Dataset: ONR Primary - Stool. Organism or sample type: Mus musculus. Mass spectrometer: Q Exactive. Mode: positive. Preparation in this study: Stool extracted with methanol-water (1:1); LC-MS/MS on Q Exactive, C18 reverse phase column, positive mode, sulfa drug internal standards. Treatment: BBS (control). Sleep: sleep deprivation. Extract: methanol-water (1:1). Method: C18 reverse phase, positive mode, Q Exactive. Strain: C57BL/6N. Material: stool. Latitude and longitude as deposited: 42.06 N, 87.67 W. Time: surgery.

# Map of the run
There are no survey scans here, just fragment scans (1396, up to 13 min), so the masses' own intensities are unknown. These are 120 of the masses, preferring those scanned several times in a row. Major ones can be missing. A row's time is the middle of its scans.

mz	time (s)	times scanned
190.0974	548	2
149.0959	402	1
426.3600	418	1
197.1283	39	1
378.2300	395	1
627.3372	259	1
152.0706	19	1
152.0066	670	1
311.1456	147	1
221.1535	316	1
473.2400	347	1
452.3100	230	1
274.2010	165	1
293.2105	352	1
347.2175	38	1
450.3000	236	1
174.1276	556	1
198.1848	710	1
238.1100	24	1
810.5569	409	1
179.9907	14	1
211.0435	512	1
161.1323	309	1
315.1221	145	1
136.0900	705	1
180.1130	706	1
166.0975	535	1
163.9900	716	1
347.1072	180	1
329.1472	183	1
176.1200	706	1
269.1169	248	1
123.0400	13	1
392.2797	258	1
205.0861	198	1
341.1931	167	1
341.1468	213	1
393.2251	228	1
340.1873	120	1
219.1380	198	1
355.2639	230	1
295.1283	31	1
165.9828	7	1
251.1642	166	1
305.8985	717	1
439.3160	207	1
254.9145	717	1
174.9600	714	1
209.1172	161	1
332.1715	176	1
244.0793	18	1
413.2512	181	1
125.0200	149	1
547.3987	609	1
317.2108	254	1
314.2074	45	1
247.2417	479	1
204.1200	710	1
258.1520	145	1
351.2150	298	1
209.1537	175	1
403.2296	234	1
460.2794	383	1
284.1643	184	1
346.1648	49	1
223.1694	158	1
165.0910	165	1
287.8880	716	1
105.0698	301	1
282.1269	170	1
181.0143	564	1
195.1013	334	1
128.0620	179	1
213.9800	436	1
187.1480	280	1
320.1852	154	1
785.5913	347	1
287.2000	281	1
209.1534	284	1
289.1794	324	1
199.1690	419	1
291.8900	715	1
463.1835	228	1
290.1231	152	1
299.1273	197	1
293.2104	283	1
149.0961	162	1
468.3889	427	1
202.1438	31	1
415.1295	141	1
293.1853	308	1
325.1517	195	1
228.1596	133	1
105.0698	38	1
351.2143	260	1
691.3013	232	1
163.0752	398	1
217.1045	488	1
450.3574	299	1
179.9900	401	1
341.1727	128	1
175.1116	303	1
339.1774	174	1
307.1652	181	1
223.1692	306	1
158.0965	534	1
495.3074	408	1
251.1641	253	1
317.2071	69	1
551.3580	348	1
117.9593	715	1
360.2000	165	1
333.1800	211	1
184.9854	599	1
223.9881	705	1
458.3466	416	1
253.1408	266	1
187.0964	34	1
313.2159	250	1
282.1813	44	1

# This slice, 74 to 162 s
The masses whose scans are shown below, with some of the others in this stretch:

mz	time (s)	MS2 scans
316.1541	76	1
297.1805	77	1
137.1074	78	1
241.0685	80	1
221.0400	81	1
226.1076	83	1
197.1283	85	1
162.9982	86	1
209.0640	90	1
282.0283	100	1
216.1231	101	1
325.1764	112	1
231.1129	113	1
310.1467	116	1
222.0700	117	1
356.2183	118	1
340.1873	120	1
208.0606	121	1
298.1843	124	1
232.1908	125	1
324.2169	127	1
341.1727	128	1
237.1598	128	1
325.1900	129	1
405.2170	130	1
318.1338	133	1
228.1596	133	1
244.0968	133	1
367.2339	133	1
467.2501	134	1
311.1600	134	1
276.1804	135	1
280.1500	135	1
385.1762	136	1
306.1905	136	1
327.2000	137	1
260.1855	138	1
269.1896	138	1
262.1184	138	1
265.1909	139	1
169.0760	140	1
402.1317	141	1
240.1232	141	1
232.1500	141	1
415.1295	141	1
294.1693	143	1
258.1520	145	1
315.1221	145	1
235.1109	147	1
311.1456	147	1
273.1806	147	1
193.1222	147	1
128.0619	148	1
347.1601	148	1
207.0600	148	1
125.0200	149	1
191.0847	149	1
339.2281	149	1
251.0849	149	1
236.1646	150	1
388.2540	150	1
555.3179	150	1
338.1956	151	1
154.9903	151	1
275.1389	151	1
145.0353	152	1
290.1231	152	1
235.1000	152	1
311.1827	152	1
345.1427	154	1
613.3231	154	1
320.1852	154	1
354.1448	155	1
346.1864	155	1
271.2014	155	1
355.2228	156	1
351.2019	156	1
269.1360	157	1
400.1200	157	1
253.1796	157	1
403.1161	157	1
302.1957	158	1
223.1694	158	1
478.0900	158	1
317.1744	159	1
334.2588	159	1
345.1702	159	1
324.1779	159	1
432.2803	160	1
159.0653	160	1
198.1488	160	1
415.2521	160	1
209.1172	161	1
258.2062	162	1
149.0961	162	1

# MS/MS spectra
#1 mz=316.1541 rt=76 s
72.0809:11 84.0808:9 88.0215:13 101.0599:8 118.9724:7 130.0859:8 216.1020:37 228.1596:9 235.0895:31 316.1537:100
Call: Ion formula probably C18H22NO4+. A better scan would help confirm this.
Assigned peaks: 316.1537: C18H22NO4+ (precursor); 216.1020: C13H14NO2+; 130.0859: C6H12NO2+; 101.0599: C5H9O2+; 84.0808: C5H10N+; 72.0809: C4H10N+

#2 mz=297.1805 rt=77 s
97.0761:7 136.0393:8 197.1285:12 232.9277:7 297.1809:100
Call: Likely formula C15H24N2O4 ([M+H]+, ion C15H25N2O4+).
Assigned peaks: 297.1809: C15H25N2O4+ (precursor); 197.1285: C10H17N2O2+; 136.0393: C7H6NO2+; 97.0761: C5H9N2+

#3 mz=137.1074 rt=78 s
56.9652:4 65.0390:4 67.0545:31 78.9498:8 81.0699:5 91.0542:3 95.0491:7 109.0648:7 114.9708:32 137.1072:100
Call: Ion formula probably C8H13N2+. This ion alone may not settle the call.

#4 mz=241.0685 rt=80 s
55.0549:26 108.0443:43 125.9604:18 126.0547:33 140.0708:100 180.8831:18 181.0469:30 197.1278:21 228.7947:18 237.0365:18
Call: Ion formula probably C9H14NaO6+.

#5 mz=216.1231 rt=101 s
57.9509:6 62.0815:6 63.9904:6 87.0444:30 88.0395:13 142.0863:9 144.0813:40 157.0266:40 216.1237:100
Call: Ion formula probably C10H18NO4+.
Assigned peaks: 216.1237: C10H18NO4+ (precursor); 144.0813: C10H10N+; 142.0863: C7H12NO2+ (loss of C3H6O2); 88.0395: C3H6NO2+; 87.0444: C4H7O2+

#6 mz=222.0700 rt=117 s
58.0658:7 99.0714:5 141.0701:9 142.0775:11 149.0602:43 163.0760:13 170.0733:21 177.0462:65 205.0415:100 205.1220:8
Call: Ion formula C12H13ClNO+; adduct and structure open.
Assigned peaks: 205.0415: C12H10ClO+ (loss of NH3); 177.0462: C11H10Cl+ (loss of CH3NO); 142.0775: C11H10+•; 141.0701: C11H9+ (loss of CH4ClNO); 58.0658: C3H8N+

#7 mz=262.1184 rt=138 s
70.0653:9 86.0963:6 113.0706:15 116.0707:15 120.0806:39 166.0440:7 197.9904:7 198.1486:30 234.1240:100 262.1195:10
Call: Ion formula probably C13H16N3O3+.
Assigned peaks: 262.1195: C13H16N3O3+ (precursor); 234.1240: C12H16N3O2+ (loss of CO); 120.0806: C8H10N+; 116.0707: C5H10NO2+; 113.0706: C5H9N2O+; 86.0963: C5H12N+; 70.0653: C4H8N+

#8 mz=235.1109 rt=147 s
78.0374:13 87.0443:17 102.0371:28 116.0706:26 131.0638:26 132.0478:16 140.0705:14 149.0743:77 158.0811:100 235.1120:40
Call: Likely formula C9H18N2O3S ([M+H]+, ion C9H19N2O3S+).
Possible structures for C9H18N2O3S [M+H]+ (probability): CC(O)CC(=O)NCCC(=O)NCCS (in silico): 0.13; none of these: 0.87
Assigned peaks: 235.1120: C9H19N2O3S+ (precursor); 158.0811: C7H12NO3+ (loss of C2H7NS); 149.0743: C5H13N2OS+ (loss of C4H6O2); 140.0705: C7H10NO2+; 132.0478: C5H10NOS+; 131.0638: C5H11N2S+; 116.0706: C5H10NO2+; 102.0371: C4H8NS+; 87.0443: C4H7O2+; 78.0374: C2H8NS+

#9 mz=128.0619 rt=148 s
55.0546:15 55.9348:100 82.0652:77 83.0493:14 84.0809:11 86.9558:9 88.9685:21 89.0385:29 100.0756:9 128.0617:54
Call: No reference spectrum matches. No confident formula. Fragments with one fitting formula: 89.0385 C7H5+.

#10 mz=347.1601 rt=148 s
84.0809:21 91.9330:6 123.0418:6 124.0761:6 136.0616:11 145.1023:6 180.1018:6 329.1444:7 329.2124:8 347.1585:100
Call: Ion formula probably C18H23N2O5+.

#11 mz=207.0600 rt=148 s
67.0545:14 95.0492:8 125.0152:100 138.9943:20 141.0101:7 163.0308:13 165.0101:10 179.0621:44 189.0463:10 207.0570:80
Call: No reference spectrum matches. No confident formula. Fragments with one fitting formula: 95.0492 C6H7O+, 67.0545 C5H7+.

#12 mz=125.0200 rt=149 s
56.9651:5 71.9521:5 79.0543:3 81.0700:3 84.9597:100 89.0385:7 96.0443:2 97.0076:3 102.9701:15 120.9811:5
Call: Likely inorganic or metal-containing ion.

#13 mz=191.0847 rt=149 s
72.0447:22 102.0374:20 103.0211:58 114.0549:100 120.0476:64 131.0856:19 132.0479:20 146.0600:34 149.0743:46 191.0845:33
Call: Likely formula C7H14N2O2S ([M+H]+, ion C7H15N2O2S+). Class: Carboxylic acids and derivatives.
Possible structures for C7H14N2O2S [M+H]+ (probability): S-[2-(3-aminopropanoylamino)ethyl] ethanethioate, CC(=O)SCCNC(=O)CCN: 0.38; CC(=O)NCCC(=O)SCCN (in silico): 0.04; none of these: 0.58
Assigned peaks: 191.0845: C7H15N2O2S+ (precursor); 149.0743: C5H13N2OS+ (loss of C2H2O); 132.0479: C5H10NOS+ (loss of C2H5NO); 120.0476: C4H10NOS+ (loss of C3H5NO); 114.0549: C5H8NO2+ (loss of C2H7NS); 103.0211: C4H7OS+ (loss of C3H8N2O); 102.0374: C4H8NS+ (loss of C3H7NO2); 72.0447: C3H6NO+

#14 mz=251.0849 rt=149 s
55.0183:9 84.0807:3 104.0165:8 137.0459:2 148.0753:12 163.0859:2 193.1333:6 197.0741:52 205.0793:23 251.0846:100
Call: Likely formula C12H14N2O2S ([M+H]+, ion C12H15N2O2S+).
Assigned peaks: 251.0846: C12H15N2O2S+ (precursor); 205.0793: C11H13N2S+ (loss of CH2O2); 197.0741: C9H13N2OS+ (loss of C3H2O); 163.0859: C9H11N2O+ (loss of C3H4OS); 148.0753: C9H10NO+; 104.0165: C3H6NOS+; 84.0807: C5H10N+; 55.0183: C3H3O+

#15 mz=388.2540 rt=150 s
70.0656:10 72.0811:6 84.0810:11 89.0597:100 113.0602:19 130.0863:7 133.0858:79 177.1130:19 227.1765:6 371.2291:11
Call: [M+NH4]+ of C16H34O9, probably Octaethylene glycol, OCCOCCOCCOCCOCCOCCOCCOCCO. Class: Organooxygen compounds.
Possible structures for C16H34O9 [M+NH4]+ (probability): Octaethylene glycol, OCCOCCOCCOCCOCCOCCOCCOCCO: 0.88; none of these: 0.12
Assigned peaks: 177.1130: C8H17O4+ (*CCOCCOCCOCCO); 133.0858: C6H13O3+ (*CCOCCOCCO); 113.0602: C6H9O2+; 89.0597: C4H9O2+ (*CCOCCO)

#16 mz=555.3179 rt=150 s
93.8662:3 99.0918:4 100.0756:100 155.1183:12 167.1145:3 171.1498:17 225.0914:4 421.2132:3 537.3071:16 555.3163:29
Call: Ion formula probably C30H43N4O6+. A better scan would help confirm this.
Assigned peaks: 555.3163: C30H43N4O6+ (precursor); 537.3071: C30H41N4O5+ (loss of H2O); 225.0914: C15H13O2+; 171.1498: C9H19N2O+; 155.1183: C8H15N2O+; 100.0756: C5H10NO+

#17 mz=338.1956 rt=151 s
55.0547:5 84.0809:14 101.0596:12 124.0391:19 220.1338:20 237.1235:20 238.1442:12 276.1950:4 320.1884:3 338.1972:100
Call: Ion formula probably C18H28NO5+. A better scan would help confirm this.
Possible structures for C18H27NO5 [M+H]+ (probability): Neosarranicine, CC=C(C)C(=O)OC1CCN2CCC(COC(=O)C(=CC)CO)C12: 0.14; 3,6-tigloyloxy-7-hydroxytropane, CC=C(C)C(=O)OC1CC2C(O)C(OC(=O)C(C)=CC)C(C1)N2C: 0.06; none of these: 0.80
Assigned peaks: 338.1972: C18H28NO5+ (precursor); 276.1950: C17H26NO2+ (loss of CH2O3); 238.1442: C13H20NO3+; 220.1338: C13H18NO2+; 124.0391: C6H6NO2+; 101.0596: C5H9O2+; 84.0809: C5H10N+; 55.0547: C4H7+

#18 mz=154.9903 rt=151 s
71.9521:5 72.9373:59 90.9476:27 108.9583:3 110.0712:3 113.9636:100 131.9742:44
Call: Likely inorganic or metal-containing ion.

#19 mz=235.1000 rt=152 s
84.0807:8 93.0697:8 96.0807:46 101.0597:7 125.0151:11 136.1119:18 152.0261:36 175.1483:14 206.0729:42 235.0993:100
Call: Likely formula C13H15ClN2 ([M+H]+, ion C13H16ClN2+).
Assigned peaks: 235.0993: C13H16ClN2+ (precursor); 206.0729: C12H13ClN+ (loss of CH3N); 152.0261: C8H7ClN+ (loss of C5H9N); 136.1119: C9H14N+ (loss of C4H2ClN); 125.0151: C7H6Cl+; 96.0807: C6H10N+; 93.0697: C7H9+; 84.0807: C5H10N+

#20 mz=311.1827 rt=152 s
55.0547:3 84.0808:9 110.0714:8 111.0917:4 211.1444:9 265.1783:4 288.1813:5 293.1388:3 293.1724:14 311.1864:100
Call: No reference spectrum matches. Tentative formulas, best first: C13H23N6O3+ 0.85. Top candidate: [M+H]+ of C13H22N6O3. If C13H23N6O3+: fragment formulas: 293.1724 C13H21N6O2+, 211.1444 C11H19N2O2+, 111.0917 C6H11N2+, 110.0714 C5H8N3+, 84.0808 C5H10N+, 55.0547 C4H7+. Losses from the precursor: H2O to 293.1724, CH2O2 to 265.1783.

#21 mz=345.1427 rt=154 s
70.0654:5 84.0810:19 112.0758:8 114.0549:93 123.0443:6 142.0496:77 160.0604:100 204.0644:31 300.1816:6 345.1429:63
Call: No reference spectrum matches. No confident formula. Fragments with one fitting formula: 160.0604 C6H10NO4+, 142.0496 C6H8NO3+, 123.0443 C7H7O2+, 114.0549 C5H8NO2+, 112.0758 C6H10NO+, 84.0810 C5H10N+.

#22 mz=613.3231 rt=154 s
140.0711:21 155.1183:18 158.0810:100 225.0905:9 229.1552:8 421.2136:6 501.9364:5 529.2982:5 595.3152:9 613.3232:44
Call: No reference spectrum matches. No confident formula. Fragments with one fitting formula: 158.0810 C7H12NO3+, 155.1183 C8H15N2O+, 140.0711 C7H10NO2+.

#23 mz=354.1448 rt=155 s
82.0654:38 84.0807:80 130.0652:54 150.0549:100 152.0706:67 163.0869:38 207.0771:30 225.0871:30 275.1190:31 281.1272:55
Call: [M+H]+ of C19H19N3O4; best candidate, uncertain: Cc1ncc(CO)c(C2NC(C(=O)O)Cc3c2[nH]c2ccccc32)c1O.
Possible structures for C19H19N3O4 [M+H]+ (probability): Cc1ncc(CO)c(C2NC(C(=O)O)Cc3c2[nH]c2ccccc32)c1O: 0.51; none of these: 0.49
Assigned peaks: 281.1272: C17H17N2O2+ (loss of C2H3NO2); 275.1190: C18H15N2O+ (loss of CH5NO3); 225.0871: C10H13N2O4+; 207.0771: C10H11N2O3+; 163.0869: C9H11N2O+; 152.0706: C8H10NO2+; 150.0549: C8H8NO2+; 130.0652: C9H8N+; 84.0807: C5H10N+; 82.0654: C5H8N+

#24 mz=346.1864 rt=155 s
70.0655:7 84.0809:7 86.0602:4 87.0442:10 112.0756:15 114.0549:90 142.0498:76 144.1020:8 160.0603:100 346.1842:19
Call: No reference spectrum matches. No confident formula. Fragments with one fitting formula: 144.1020 C7H14NO2+, 142.0498 C6H8NO3+, 114.0549 C5H8NO2+, 112.0756 C6H10NO+, 87.0442 C4H7O2+, 84.0809 C5H10N+, 70.0655 C4H8N+.

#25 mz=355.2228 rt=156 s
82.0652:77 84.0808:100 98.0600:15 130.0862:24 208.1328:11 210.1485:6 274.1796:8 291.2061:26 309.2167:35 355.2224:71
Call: Ion formula probably C18H31N2O5+. A better scan would help confirm this.
Assigned peaks: 355.2224: C18H31N2O5+ (precursor); 309.2167: C17H29N2O3+ (loss of CH2O2); 291.2061: C17H27N2O2+ (loss of CH2O2 + H2O); 274.1796: C17H24NO2+; 210.1485: C12H20NO2+; 208.1328: C12H18NO2+; 130.0862: C6H12NO2+; 98.0600: C5H8NO+; 84.0808: C5H10N+; 82.0652: C5H8N+

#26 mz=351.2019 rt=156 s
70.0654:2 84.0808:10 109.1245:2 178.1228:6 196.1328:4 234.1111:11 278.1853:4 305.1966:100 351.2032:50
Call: Ion formula probably C17H27N4O4+.
Assigned peaks: 351.2032: C17H27N4O4+ (precursor); 305.1966: C16H25N4O2+ (loss of CH2O2); 234.1111: C11H14N4O2+•; 178.1228: C11H16NO+; 84.0808: C5H10N+

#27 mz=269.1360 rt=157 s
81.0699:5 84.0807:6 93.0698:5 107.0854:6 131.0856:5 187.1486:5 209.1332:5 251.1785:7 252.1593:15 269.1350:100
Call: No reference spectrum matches. No confident formula. Fragments with one fitting formula: 131.0856 C10H11+, 107.0854 C8H11+, 93.0698 C7H9+, 84.0807 C5H10N+, 81.0699 C6H9+.

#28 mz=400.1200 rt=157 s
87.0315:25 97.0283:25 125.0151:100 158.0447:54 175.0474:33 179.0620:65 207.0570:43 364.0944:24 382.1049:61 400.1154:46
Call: Ion formula probably C15H23NNaO10+. This ion alone may not settle the call.

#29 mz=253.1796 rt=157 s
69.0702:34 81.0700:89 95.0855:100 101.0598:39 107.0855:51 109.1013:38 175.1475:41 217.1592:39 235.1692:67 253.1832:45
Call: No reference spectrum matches. No confident formula. Losses from the precursor: H2O to 235.1692, 2 H2O to 217.1592. Fragments with one fitting formula: 109.1013 C8H13+, 107.0855 C8H11+, 101.0598 C5H9O2+, 95.0855 C7H11+, 81.0700 C6H9+, 69.0702 C5H9+.

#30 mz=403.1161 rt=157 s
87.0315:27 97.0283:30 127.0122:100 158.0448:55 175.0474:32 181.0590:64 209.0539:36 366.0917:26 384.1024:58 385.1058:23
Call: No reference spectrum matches. No confident formula. Fragments with one fitting formula: 158.0448 C6H8NO4+, 97.0283 C5H5O2+.

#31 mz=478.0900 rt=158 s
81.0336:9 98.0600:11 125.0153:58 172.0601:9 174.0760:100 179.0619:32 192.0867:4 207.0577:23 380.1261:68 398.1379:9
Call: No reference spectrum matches. No confident formula. Fragments with one fitting formula: 98.0600 C5H8NO+, 81.0336 C5H5O+.

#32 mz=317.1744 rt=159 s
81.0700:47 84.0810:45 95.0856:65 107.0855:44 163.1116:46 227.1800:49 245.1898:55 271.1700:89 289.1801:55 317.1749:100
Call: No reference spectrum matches. No confident formula. Losses from the precursor: CO to 289.1801, CH2O2 to 271.1700. Fragments with one fitting formula: 163.1116 C11H15O+, 107.0855 C8H11+, 95.0856 C7H11+, 84.0810 C5H10N+, 81.0700 C6H9+.

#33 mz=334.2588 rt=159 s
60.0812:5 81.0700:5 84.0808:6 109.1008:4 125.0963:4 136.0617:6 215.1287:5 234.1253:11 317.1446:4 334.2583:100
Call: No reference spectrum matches. No confident formula. Fragments with one fitting formula: 136.0617 C5H6N5+, 125.0963 C8H13O+, 109.1008 C8H13+, 84.0808 C5H10N+, 81.0700 C6H9+, 60.0812 C3H10N+.

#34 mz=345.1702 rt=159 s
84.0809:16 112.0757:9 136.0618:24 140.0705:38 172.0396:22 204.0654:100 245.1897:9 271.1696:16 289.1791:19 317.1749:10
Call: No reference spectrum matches. No confident formula. Losses from the precursor: CO to 317.1749, C2H2O3 to 271.1696. Fragments with one fitting formula: 140.0705 C7H10NO2+, 136.0618 C5H6N5+, 112.0757 C6H10NO+, 84.0809 C5H10N+.

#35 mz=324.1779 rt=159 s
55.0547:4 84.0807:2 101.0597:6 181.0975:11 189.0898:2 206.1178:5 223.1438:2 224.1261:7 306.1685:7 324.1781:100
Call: Ion formula probably C15H27NNaO5+. A better scan would help confirm this.
Assigned peaks: 324.1781: C15H27NNaO5+ (precursor); 306.1685: C15H25NNaO4+ (loss of H2O); 224.1261: C10H19NNaO3+; 206.1178: C12H16NO2+; 101.0597: C5H9O2+; 84.0807: C5H10N+; 55.0547: C4H7+

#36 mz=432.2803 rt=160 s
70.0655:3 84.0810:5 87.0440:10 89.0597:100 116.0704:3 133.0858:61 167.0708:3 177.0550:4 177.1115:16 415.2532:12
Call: [M+NH4]+ of C18H38O10, probably Nonaethylene glycol, OCCOCCOCCOCCOCCOCCOCCOCCOCCO. Class: Organooxygen compounds.
Possible structures for C18H38O10 [M+NH4]+ (probability): Nonaethylene glycol, OCCOCCOCCOCCOCCOCCOCCOCCOCCO: 0.87; none of these: 0.13
Assigned peaks: 415.2532: C18H39O10+ (loss of NH3); 177.1115: C8H17O4+ (*CCOCCOCCOCCO); 133.0858: C6H13O3+ (*CCOCCOCCO); 89.0597: C4H9O2+ (*CCOCCO); 87.0440: C4H7O2+

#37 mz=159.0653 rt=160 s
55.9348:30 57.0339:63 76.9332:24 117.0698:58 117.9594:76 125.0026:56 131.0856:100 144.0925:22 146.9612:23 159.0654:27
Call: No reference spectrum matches. No confident formula. Fragments with one fitting formula: 57.0339 C3H5O+.

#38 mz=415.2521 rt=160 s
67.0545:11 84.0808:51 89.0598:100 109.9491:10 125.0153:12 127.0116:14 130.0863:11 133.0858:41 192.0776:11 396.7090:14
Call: Comes out with scan 36, and the two masses fit one molecule, C18H38O10, as [M+NH4]+ there and [M+H]+ here. Going by this scan only: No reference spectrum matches. No confident formula. Fragments with one fitting formula: 133.0858 C6H13O3+, 130.0863 C6H12NO2+, 89.0598 C4H9O2+, 84.0808 C5H10N+, 67.0545 C5H7+.

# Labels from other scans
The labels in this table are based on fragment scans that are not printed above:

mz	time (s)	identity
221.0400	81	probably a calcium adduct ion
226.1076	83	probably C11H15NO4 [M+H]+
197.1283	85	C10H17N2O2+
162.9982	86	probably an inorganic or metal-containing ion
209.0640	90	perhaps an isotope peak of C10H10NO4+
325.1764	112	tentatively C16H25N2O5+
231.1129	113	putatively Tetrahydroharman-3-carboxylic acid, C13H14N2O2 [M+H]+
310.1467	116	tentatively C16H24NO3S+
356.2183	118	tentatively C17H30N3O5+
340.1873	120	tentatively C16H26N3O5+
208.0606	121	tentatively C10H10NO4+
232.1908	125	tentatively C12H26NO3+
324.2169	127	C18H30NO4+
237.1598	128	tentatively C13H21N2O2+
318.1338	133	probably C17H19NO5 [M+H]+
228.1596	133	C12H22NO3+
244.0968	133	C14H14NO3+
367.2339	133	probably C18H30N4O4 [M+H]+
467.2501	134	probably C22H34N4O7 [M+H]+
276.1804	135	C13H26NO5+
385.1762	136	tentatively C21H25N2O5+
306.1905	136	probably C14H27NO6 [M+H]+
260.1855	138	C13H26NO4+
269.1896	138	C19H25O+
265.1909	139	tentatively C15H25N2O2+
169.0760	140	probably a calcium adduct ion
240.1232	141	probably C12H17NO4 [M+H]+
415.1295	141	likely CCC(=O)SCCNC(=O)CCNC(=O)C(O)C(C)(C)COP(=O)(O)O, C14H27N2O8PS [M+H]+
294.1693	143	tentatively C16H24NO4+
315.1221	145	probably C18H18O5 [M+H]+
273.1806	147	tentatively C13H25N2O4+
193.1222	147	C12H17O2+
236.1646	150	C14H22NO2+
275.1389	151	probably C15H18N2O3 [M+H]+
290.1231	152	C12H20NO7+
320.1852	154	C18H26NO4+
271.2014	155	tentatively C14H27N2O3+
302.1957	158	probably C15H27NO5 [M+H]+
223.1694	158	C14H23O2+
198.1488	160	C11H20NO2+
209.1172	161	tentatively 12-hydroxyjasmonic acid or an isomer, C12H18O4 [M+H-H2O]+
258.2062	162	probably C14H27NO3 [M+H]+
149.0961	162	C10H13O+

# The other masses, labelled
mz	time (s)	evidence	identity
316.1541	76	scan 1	tentatively C18H22NO4+
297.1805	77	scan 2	probably C15H24N2O4 [M+H]+
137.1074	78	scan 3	tentatively C8H13N2+
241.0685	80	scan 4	tentatively C9H14NaO6+
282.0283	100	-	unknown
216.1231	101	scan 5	tentatively C10H18NO4+
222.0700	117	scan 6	C12H13ClNO+
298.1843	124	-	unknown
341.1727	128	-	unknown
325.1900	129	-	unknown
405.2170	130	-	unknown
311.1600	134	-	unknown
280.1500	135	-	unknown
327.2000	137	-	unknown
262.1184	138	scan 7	tentatively C13H16N3O3+
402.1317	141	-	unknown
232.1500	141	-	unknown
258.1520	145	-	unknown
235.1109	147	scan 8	probably C9H18N2O3S [M+H]+
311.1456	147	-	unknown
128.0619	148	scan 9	unknown
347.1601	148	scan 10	tentatively C18H23N2O5+
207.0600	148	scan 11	unknown
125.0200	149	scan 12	probably an inorganic or metal-containing ion
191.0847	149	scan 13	probably C7H14N2O2S [M+H]+
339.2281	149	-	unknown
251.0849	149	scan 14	probably C12H14N2O2S [M+H]+
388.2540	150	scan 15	likely Octaethylene glycol, C16H34O9 [M+NH4]+, usually a lab contaminant
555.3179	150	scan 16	tentatively C30H43N4O6+
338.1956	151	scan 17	tentatively C18H28NO5+
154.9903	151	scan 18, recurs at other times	probably an inorganic or metal-containing ion (perhaps background, or a peak's tail)
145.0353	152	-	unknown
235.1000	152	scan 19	probably C13H15ClN2 [M+H]+
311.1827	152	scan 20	unknown
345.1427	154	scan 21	unknown
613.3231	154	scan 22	unknown
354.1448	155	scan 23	tentatively Cc1ncc(CO)c(C2NC(C(=O)O)Cc3c2[nH]c2ccccc32)c1O, C19H19N3O4 [M+H]+
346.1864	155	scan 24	unknown
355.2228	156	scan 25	tentatively C18H31N2O5+
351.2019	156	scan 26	tentatively C17H27N4O4+
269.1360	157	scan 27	unknown
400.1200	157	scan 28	tentatively C15H23NNaO10+
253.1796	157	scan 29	unknown
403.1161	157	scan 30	unknown
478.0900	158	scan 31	unknown
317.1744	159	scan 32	unknown
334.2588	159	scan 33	unknown
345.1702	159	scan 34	unknown
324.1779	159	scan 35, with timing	probably [M+Na]+ of the molecule that gives 302.1957 (C15H27NO5)
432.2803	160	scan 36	likely Nonaethylene glycol, C18H38O10 [M+NH4]+, usually a lab contaminant
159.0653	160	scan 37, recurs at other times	unknown (perhaps background, or a peak's tail)
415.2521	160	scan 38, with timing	probably [M+H]+ of the molecule that gives 432.2803 (likely Nonaethylene glycol), usually a lab contaminant

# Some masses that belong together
- At 158 s, 2 masses probably come from one molecule, C15H27NO5: 302.1957 [M+H]+ and 324.1779 [M+Na]+.
- At 160 s, 2 masses probably come from one molecule, likely Nonaethylene glycol (C18H38O10), usually a lab contaminant: 432.2803 [M+NH4]+ and 415.2521 [M+H]+.